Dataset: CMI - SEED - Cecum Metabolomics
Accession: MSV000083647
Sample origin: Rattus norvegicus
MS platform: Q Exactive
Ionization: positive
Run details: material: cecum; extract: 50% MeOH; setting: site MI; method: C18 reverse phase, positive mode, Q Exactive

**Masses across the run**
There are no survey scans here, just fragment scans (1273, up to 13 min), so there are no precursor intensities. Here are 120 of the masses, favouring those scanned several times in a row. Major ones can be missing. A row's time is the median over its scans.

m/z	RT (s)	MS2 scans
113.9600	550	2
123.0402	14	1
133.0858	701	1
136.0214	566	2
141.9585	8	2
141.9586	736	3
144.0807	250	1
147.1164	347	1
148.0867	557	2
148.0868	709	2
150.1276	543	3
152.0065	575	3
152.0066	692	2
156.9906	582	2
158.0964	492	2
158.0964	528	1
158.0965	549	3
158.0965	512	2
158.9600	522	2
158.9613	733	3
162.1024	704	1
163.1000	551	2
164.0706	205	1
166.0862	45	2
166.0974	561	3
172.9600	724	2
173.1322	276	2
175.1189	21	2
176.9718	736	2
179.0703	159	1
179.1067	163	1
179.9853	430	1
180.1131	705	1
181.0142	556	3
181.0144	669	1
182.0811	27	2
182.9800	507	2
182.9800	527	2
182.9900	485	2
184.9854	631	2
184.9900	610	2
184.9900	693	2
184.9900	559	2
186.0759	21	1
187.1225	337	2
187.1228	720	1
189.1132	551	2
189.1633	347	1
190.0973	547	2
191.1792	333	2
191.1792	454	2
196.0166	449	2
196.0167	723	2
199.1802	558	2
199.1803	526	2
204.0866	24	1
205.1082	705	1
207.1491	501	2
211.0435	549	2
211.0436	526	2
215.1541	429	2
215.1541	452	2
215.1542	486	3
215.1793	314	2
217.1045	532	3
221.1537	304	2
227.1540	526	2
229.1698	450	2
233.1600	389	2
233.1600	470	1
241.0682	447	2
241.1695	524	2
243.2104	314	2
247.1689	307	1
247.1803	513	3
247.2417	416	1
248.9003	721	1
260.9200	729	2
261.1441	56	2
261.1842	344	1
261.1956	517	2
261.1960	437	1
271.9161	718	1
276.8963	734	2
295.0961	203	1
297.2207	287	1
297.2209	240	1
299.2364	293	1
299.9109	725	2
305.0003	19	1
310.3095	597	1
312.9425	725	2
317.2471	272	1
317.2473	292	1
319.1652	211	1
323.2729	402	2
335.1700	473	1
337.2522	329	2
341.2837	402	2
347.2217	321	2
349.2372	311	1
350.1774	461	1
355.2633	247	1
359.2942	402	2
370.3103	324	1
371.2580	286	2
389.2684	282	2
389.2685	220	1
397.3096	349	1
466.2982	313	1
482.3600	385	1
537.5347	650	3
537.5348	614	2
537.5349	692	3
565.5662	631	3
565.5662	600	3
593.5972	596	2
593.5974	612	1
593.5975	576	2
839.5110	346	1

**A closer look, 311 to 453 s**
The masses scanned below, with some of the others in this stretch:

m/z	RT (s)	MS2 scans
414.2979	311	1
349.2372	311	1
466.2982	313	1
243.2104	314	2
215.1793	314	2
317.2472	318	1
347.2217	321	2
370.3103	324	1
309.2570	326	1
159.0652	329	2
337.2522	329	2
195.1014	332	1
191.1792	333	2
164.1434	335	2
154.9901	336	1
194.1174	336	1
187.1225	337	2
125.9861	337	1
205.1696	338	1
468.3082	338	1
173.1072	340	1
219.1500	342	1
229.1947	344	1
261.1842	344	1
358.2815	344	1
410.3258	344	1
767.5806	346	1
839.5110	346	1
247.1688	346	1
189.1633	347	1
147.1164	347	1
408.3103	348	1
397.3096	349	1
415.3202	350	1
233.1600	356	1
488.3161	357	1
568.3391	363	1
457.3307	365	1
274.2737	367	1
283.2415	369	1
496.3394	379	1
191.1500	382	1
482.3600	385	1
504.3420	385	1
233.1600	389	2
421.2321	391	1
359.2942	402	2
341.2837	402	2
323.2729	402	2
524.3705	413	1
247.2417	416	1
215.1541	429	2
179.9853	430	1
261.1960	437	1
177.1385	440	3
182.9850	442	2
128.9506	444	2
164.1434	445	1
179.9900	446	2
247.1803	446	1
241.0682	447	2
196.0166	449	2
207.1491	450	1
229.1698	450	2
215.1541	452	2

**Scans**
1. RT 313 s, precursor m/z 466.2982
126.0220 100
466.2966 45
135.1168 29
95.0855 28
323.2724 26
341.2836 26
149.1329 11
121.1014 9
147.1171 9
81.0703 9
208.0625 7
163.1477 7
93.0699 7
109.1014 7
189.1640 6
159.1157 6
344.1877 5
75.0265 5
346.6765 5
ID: Composition C26H44NO4S+; not identified further. Estimated probability 1.00. Class: Steroids and steroid derivatives.
Peak assignments:
75.0265 = C3H7S+
81.0703 = C6H9+
93.0699 = C7H9+
95.0855 = C7H11+
109.1014 = C8H13+
121.1014 = C9H13+
126.0220 = C2H8NO3S+
135.1168 = C10H15+
147.1171 = C11H15+
149.1329 = C11H17+
163.1477 = C12H19+
189.1640 = C14H21+
323.2724 = C24H35+
341.2836 = C24H37O+
344.1877 = C17H30NO4S+
466.2966 = C26H44NO4S+ (precursor)

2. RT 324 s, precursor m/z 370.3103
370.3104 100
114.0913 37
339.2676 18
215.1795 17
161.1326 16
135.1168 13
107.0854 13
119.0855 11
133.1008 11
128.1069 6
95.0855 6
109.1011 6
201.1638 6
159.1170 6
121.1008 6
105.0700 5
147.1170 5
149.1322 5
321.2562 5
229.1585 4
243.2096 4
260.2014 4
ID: Likely formula C25H43NO3 ([M+H-2H2O]+, ion C25H40NO+). Estimated probability 0.84. Class: Steroids and steroid derivatives.
Peak assignments:
95.0855 = C7H11+
105.0700 = C8H9+
107.0854 = C8H11+
109.1011 = C8H13+
114.0913 = C6H12NO+
119.0855 = C9H11+
121.1008 = C9H13+
128.1069 = C7H14NO+
133.1008 = C10H13+
135.1168 = C10H15+
147.1170 = C11H15+
149.1322 = C11H17+
159.1170 = C12H15+
161.1326 = C12H17+
201.1638 = C15H21+
215.1795 = C16H23+
229.1585 = C16H21O+
260.2014 = C17H26NO+
339.2676 = C24H35O+
370.3104 = C25H40NO+ (precursor)
Ranked candidates:
16% CNC(=O)CCC(C)C1CCC2C3CCC4CC(O)CCC4(C)C3CC(O)C12C as [M+H-2H2O]+ (in silico)
6% CNC(=O)CCC(C)C1CCC2C3CC=C4CC(O)CCC4(C)C3CCC12C as [M+H-H2O]+
4% CNC(=O)CCC(C)C1CCC2C3C(O)CC4CCCCC4(C)C3CC(O)C12C as [M+H-2H2O]+
74% none of these

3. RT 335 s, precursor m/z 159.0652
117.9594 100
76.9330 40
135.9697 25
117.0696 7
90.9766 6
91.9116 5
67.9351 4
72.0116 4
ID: Likely inorganic or metal-containing ion. Estimated probability 0.80.

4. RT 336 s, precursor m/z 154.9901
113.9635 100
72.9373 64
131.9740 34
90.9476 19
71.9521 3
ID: Likely inorganic or metal-containing ion. Estimated probability 0.80.

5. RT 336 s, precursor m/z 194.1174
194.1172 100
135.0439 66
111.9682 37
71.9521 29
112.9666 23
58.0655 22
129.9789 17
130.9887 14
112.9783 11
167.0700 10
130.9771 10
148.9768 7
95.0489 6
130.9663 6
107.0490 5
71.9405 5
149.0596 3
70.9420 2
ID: Likely formula C11H16NO2 ([M]+, ion C11H16NO2+).

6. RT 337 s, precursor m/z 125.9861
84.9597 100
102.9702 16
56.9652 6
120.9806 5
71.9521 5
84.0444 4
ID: Reads as calcium adduct ion (CaC3H4NO2+). Estimated probability 0.65.

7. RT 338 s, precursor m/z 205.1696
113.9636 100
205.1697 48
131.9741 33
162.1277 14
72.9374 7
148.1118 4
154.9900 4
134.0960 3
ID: Tentative composition C13H21N2+. This spectrum alone may not be enough to confirm it. Much of the strong signal is not assigned to this ion.

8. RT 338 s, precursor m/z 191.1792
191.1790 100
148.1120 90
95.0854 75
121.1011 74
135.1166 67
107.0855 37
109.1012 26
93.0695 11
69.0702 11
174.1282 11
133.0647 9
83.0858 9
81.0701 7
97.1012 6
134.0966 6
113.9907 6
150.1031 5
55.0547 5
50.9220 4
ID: Composition C14H23+; not identified further. Estimated probability 1.00.
Peak assignments:
55.0547 = C4H7+
69.0702 = C5H9+
81.0701 = C6H9+
83.0858 = C6H11+
93.0695 = C7H9+
95.0854 = C7H11+
97.1012 = C7H13+
107.0855 = C8H11+
109.1012 = C8H13+
121.1011 = C9H13+
135.1166 = C10H15+
191.1790 = C14H23+ (precursor)

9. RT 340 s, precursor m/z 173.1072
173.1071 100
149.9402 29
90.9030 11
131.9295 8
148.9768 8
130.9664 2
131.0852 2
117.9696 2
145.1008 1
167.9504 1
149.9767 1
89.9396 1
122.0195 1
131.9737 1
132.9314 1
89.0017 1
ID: Likely inorganic or metal-containing ion. A better scan would help confirm this. Estimated probability 0.78.

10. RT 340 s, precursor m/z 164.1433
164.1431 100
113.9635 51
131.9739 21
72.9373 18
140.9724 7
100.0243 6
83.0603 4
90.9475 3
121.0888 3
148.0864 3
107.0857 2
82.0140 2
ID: Likely inorganic or metal-containing ion. A better scan would help confirm this. Estimated probability 0.78.

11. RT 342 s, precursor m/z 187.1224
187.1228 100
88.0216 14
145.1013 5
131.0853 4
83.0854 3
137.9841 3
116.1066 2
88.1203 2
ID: Tentative composition C12H15N2+. A better scan would help confirm this.

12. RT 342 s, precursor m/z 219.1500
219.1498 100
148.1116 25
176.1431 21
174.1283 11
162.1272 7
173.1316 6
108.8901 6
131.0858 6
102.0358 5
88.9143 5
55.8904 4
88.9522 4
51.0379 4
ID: Tentative composition C13H19N2O+. Estimated probability 0.79.
Peak assignments:
131.0858 = C10H11+
148.1116 = C10H14N+
162.1272 = C11H16N+
174.1283 = C12H16N+
176.1431 = C12H18N+
219.1498 = C13H19N2O+ (precursor)

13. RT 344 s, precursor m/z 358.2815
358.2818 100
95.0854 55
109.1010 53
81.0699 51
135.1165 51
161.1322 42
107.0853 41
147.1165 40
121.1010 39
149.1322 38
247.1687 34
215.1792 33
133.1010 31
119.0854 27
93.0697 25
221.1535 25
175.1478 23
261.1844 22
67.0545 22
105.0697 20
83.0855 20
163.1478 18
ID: Fragments with one fitting formula: 163.1478 C12H19+, 161.1322 C12H17+, 149.1322 C11H17+, 147.1165 C11H15+, 135.1165 C10H15+, 133.1010 C10H13+, 121.1010 C9H13+, 119.0854 C9H11+, 109.1010 C8H13+, 107.0853 C8H11+, 105.0697 C8H9+, 95.0854 C7H11+, 93.0697 C7H9+, 83.0855 C6H11+, 81.0699 C6H9+, 67.0545 C5H7+.

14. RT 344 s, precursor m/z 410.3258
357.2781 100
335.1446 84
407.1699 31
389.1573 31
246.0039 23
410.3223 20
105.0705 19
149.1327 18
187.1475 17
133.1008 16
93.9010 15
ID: Composition C24H44NO4+; not identified further. A better scan would help confirm this.

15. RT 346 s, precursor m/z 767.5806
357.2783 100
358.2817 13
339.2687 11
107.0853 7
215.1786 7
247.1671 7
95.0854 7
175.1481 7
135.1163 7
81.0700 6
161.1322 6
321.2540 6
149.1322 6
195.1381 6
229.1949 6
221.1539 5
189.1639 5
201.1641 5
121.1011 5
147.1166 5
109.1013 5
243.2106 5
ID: [M+H]+ of C48H78O7; a weak lead is CC(CCC(=O)OC1CCC2(C)C(CCC3C2CC(O)C2(C)C(C(C)CCC(=O)O)CCC32)C1)C1CCC2C3CCC4CC(O)CCC4(C)C3CC(O)C12C or something close to it. Estimated probability 0.51. Class: Steroids and steroid derivatives.
Peak assignments:
81.0700 = C6H9+
95.0854 = C7H11+
107.0853 = C8H11+
109.1013 = C8H13+
121.1011 = C9H13+
135.1163 = C10H15+
147.1166 = C11H15+
149.1322 = C11H17+
161.1322 = C12H17+
175.1481 = C13H19+
189.1639 = C14H21+
195.1381 = C12H19O2+
201.1641 = C15H21+
215.1786 = C16H23+
221.1539 = C14H21O2+
229.1949 = C17H25+
243.2106 = C18H27+
339.2687 = C24H35O+
357.2783 = C24H37O2+

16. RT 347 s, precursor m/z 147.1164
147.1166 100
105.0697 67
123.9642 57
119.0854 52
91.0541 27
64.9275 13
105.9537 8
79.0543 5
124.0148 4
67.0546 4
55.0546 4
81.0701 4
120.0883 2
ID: Tentative composition C11H15+. Estimated probability 0.89.
Peak assignments:
55.0546 = C4H7+
67.0546 = C5H7+
79.0543 = C6H7+
81.0701 = C6H9+
91.0541 = C7H7+
105.0697 = C8H9+
119.0854 = C9H11+
147.1166 = C11H15+ (precursor)

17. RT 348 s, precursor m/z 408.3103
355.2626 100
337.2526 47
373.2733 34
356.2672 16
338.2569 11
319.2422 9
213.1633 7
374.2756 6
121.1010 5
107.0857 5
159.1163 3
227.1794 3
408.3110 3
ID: [M+NH4]+ of C24H38O4; a weak lead is 7alpha-hydroxy-3-oxo-5beta-cholan-24-oate, CC(CCC(=O)O)C1CCC2C3C(O)CC4CC(=O)CCC4(C)C3CCC12C or something close to it. Estimated probability 0.67. Class: Steroids and steroid derivatives.
Peak assignments:
107.0857 = C8H11+
121.1010 = C9H13+
213.1633 = C16H21+
319.2422 = C24H31+
337.2526 = C24H33O+
355.2626 = C24H35O2+
373.2733 = C24H37O3+
408.3110 = C24H42NO4+ (precursor)

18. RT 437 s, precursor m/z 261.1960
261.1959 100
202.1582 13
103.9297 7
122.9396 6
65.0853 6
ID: Tentative composition C16H25N2O+.

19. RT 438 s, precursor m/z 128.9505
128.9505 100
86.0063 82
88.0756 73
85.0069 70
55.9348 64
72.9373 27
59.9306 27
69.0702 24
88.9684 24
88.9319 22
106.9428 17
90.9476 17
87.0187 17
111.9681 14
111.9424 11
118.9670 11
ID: Reads as iron adduct ion (FeC2H3NO2+). A better scan would help confirm this. Estimated probability 0.95.

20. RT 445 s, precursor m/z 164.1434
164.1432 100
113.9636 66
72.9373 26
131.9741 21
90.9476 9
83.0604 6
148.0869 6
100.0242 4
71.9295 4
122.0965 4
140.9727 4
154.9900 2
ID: Likely inorganic or metal-containing ion. Estimated probability 0.80.

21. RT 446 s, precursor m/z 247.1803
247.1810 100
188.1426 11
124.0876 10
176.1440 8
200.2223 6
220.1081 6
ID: Likely formula C15H22N2O ([M+H]+, ion C15H23N2O+). Estimated probability 0.79.
Peak assignments:
176.1440 = C12H18N+
188.1426 = C13H18N+
247.1810 = C15H23N2O+ (precursor)

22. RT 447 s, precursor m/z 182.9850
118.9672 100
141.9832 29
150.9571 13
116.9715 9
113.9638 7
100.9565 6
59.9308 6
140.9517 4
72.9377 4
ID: Likely inorganic or metal-containing ion. Estimated probability 0.80.

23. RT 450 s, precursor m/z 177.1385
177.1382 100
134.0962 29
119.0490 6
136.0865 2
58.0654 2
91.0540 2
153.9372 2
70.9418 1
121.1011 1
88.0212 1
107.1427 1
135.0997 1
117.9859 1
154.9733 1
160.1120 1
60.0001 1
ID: Likely formula C11H16N2 ([M+H]+, ion C11H17N2+). Estimated probability 0.88.
Peak assignments:
58.0654 = C3H8N+
91.0540 = C7H7+
121.1011 = C9H13+
134.0962 = C9H12N+
177.1382 = C11H17N2+ (precursor)
Ranked candidates for C11H16N2 [M+H]+:
20% 1-(3-Methylphenyl)piperazine, Cc1cccc(N2CCNCC2)c1
5% 1-(4-methylphenyl)piperazine, Cc1ccc(N2CCNCC2)cc1
3% Ortho-Methylphenylpiperazine, Cc1ccccc1N1CCNCC1
3% 1-methyl-3-phenylpiperazine, CN1CCNC(c2ccccc2)C1
69% none of these

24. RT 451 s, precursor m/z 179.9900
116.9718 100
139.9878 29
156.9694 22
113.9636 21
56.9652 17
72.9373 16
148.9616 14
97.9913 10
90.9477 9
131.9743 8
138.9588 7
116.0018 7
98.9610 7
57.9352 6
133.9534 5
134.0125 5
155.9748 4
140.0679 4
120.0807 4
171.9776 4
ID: Likely inorganic or metal-containing ion. Estimated probability 0.80.

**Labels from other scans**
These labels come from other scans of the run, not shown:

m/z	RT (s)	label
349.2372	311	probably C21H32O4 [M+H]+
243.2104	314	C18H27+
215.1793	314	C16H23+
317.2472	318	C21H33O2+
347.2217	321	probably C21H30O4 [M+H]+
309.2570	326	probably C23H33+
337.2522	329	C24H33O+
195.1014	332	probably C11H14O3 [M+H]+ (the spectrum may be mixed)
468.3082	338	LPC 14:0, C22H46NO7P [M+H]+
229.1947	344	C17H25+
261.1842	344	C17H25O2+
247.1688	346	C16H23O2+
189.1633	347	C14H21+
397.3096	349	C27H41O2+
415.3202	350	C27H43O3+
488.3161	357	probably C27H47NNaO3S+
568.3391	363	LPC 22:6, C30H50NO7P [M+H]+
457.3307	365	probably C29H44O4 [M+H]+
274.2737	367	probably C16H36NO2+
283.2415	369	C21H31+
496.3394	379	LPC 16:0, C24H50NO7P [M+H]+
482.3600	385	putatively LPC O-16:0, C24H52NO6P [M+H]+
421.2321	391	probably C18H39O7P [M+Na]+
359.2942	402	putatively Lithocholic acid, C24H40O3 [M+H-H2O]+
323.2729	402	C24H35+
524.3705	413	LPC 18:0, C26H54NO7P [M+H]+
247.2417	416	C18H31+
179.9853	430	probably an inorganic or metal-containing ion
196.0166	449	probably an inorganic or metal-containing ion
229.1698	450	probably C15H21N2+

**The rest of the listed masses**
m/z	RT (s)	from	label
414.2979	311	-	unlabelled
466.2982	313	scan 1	C26H44NO4S+
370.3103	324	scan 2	probably C25H43NO3 [M+H-2H2O]+
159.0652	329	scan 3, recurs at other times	probably an inorganic or metal-containing ion (perhaps background, or a peak's tail)
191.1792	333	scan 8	C14H23+
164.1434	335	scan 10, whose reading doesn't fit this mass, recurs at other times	unlabelled (perhaps background, or a peak's tail)
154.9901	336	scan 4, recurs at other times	probably an inorganic or metal-containing ion (perhaps background, or a peak's tail)
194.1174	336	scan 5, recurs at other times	probably C11H16NO2 [M]+ (perhaps background, or a peak's tail)
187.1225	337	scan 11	tentatively C12H15N2+
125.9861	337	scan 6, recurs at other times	probably a calcium adduct ion (perhaps background, or a peak's tail)
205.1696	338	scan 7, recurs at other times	tentatively C13H21N2+ (the spectrum may be mixed) (perhaps background, or a peak's tail)
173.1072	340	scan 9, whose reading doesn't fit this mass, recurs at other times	unlabelled (perhaps background, or a peak's tail)
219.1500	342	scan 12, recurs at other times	tentatively C13H19N2O+ (perhaps background, or a peak's tail)
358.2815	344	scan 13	unlabelled
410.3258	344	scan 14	probably C24H44NO4+
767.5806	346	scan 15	tentatively CC(CCC(=O)OC1CCC2(C)C(CCC3C2CC(O)C2(C)C(C(C)CCC(=O)O)CCC32)C1)C1CCC2C3CCC4CC(O)CCC4(C)C3CC(O)C12C or an isomer, C48H78O7 [M+H]+
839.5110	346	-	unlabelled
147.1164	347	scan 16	tentatively C11H15+
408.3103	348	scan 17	tentatively 7alpha-hydroxy-3-oxo-5beta-cholan-24-oate or an isomer, C24H38O4 [M+NH4]+
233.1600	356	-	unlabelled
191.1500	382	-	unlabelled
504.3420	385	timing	probably [M+Na]+ of the molecule that gives 482.3600 (putatively LPC O-16:0)
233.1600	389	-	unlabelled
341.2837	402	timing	probably [M+H-2H2O]+ of the molecule that gives 359.2942 (putatively Lithocholic acid)
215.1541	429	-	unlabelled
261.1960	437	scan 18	tentatively C16H25N2O+
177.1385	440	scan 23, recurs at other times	probably C11H16N2 [M+H]+ (perhaps background, or a peak's tail)
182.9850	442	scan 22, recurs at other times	probably an inorganic or metal-containing ion (perhaps background, or a peak's tail)
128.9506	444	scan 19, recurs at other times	probably an iron adduct ion (perhaps background, or a peak's tail)
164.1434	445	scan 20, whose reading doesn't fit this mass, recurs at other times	unlabelled (perhaps background, or a peak's tail)
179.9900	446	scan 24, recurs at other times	probably an inorganic or metal-containing ion (perhaps background, or a peak's tail)
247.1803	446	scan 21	probably C15H22N2O [M+H]+
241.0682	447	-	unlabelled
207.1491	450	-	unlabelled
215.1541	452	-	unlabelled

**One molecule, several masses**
- At 385 s, 2 masses probably come from one molecule, putatively LPC O-16:0 (C24H52NO6P): 482.3600 [M+H]+ and 504.3420 [M+Na]+.
- At 402 s, 2 masses probably come from one molecule, putatively Lithocholic acid (C24H40O3): 359.2942 [M+H-H2O]+ and 341.2837 [M+H-2H2O]+.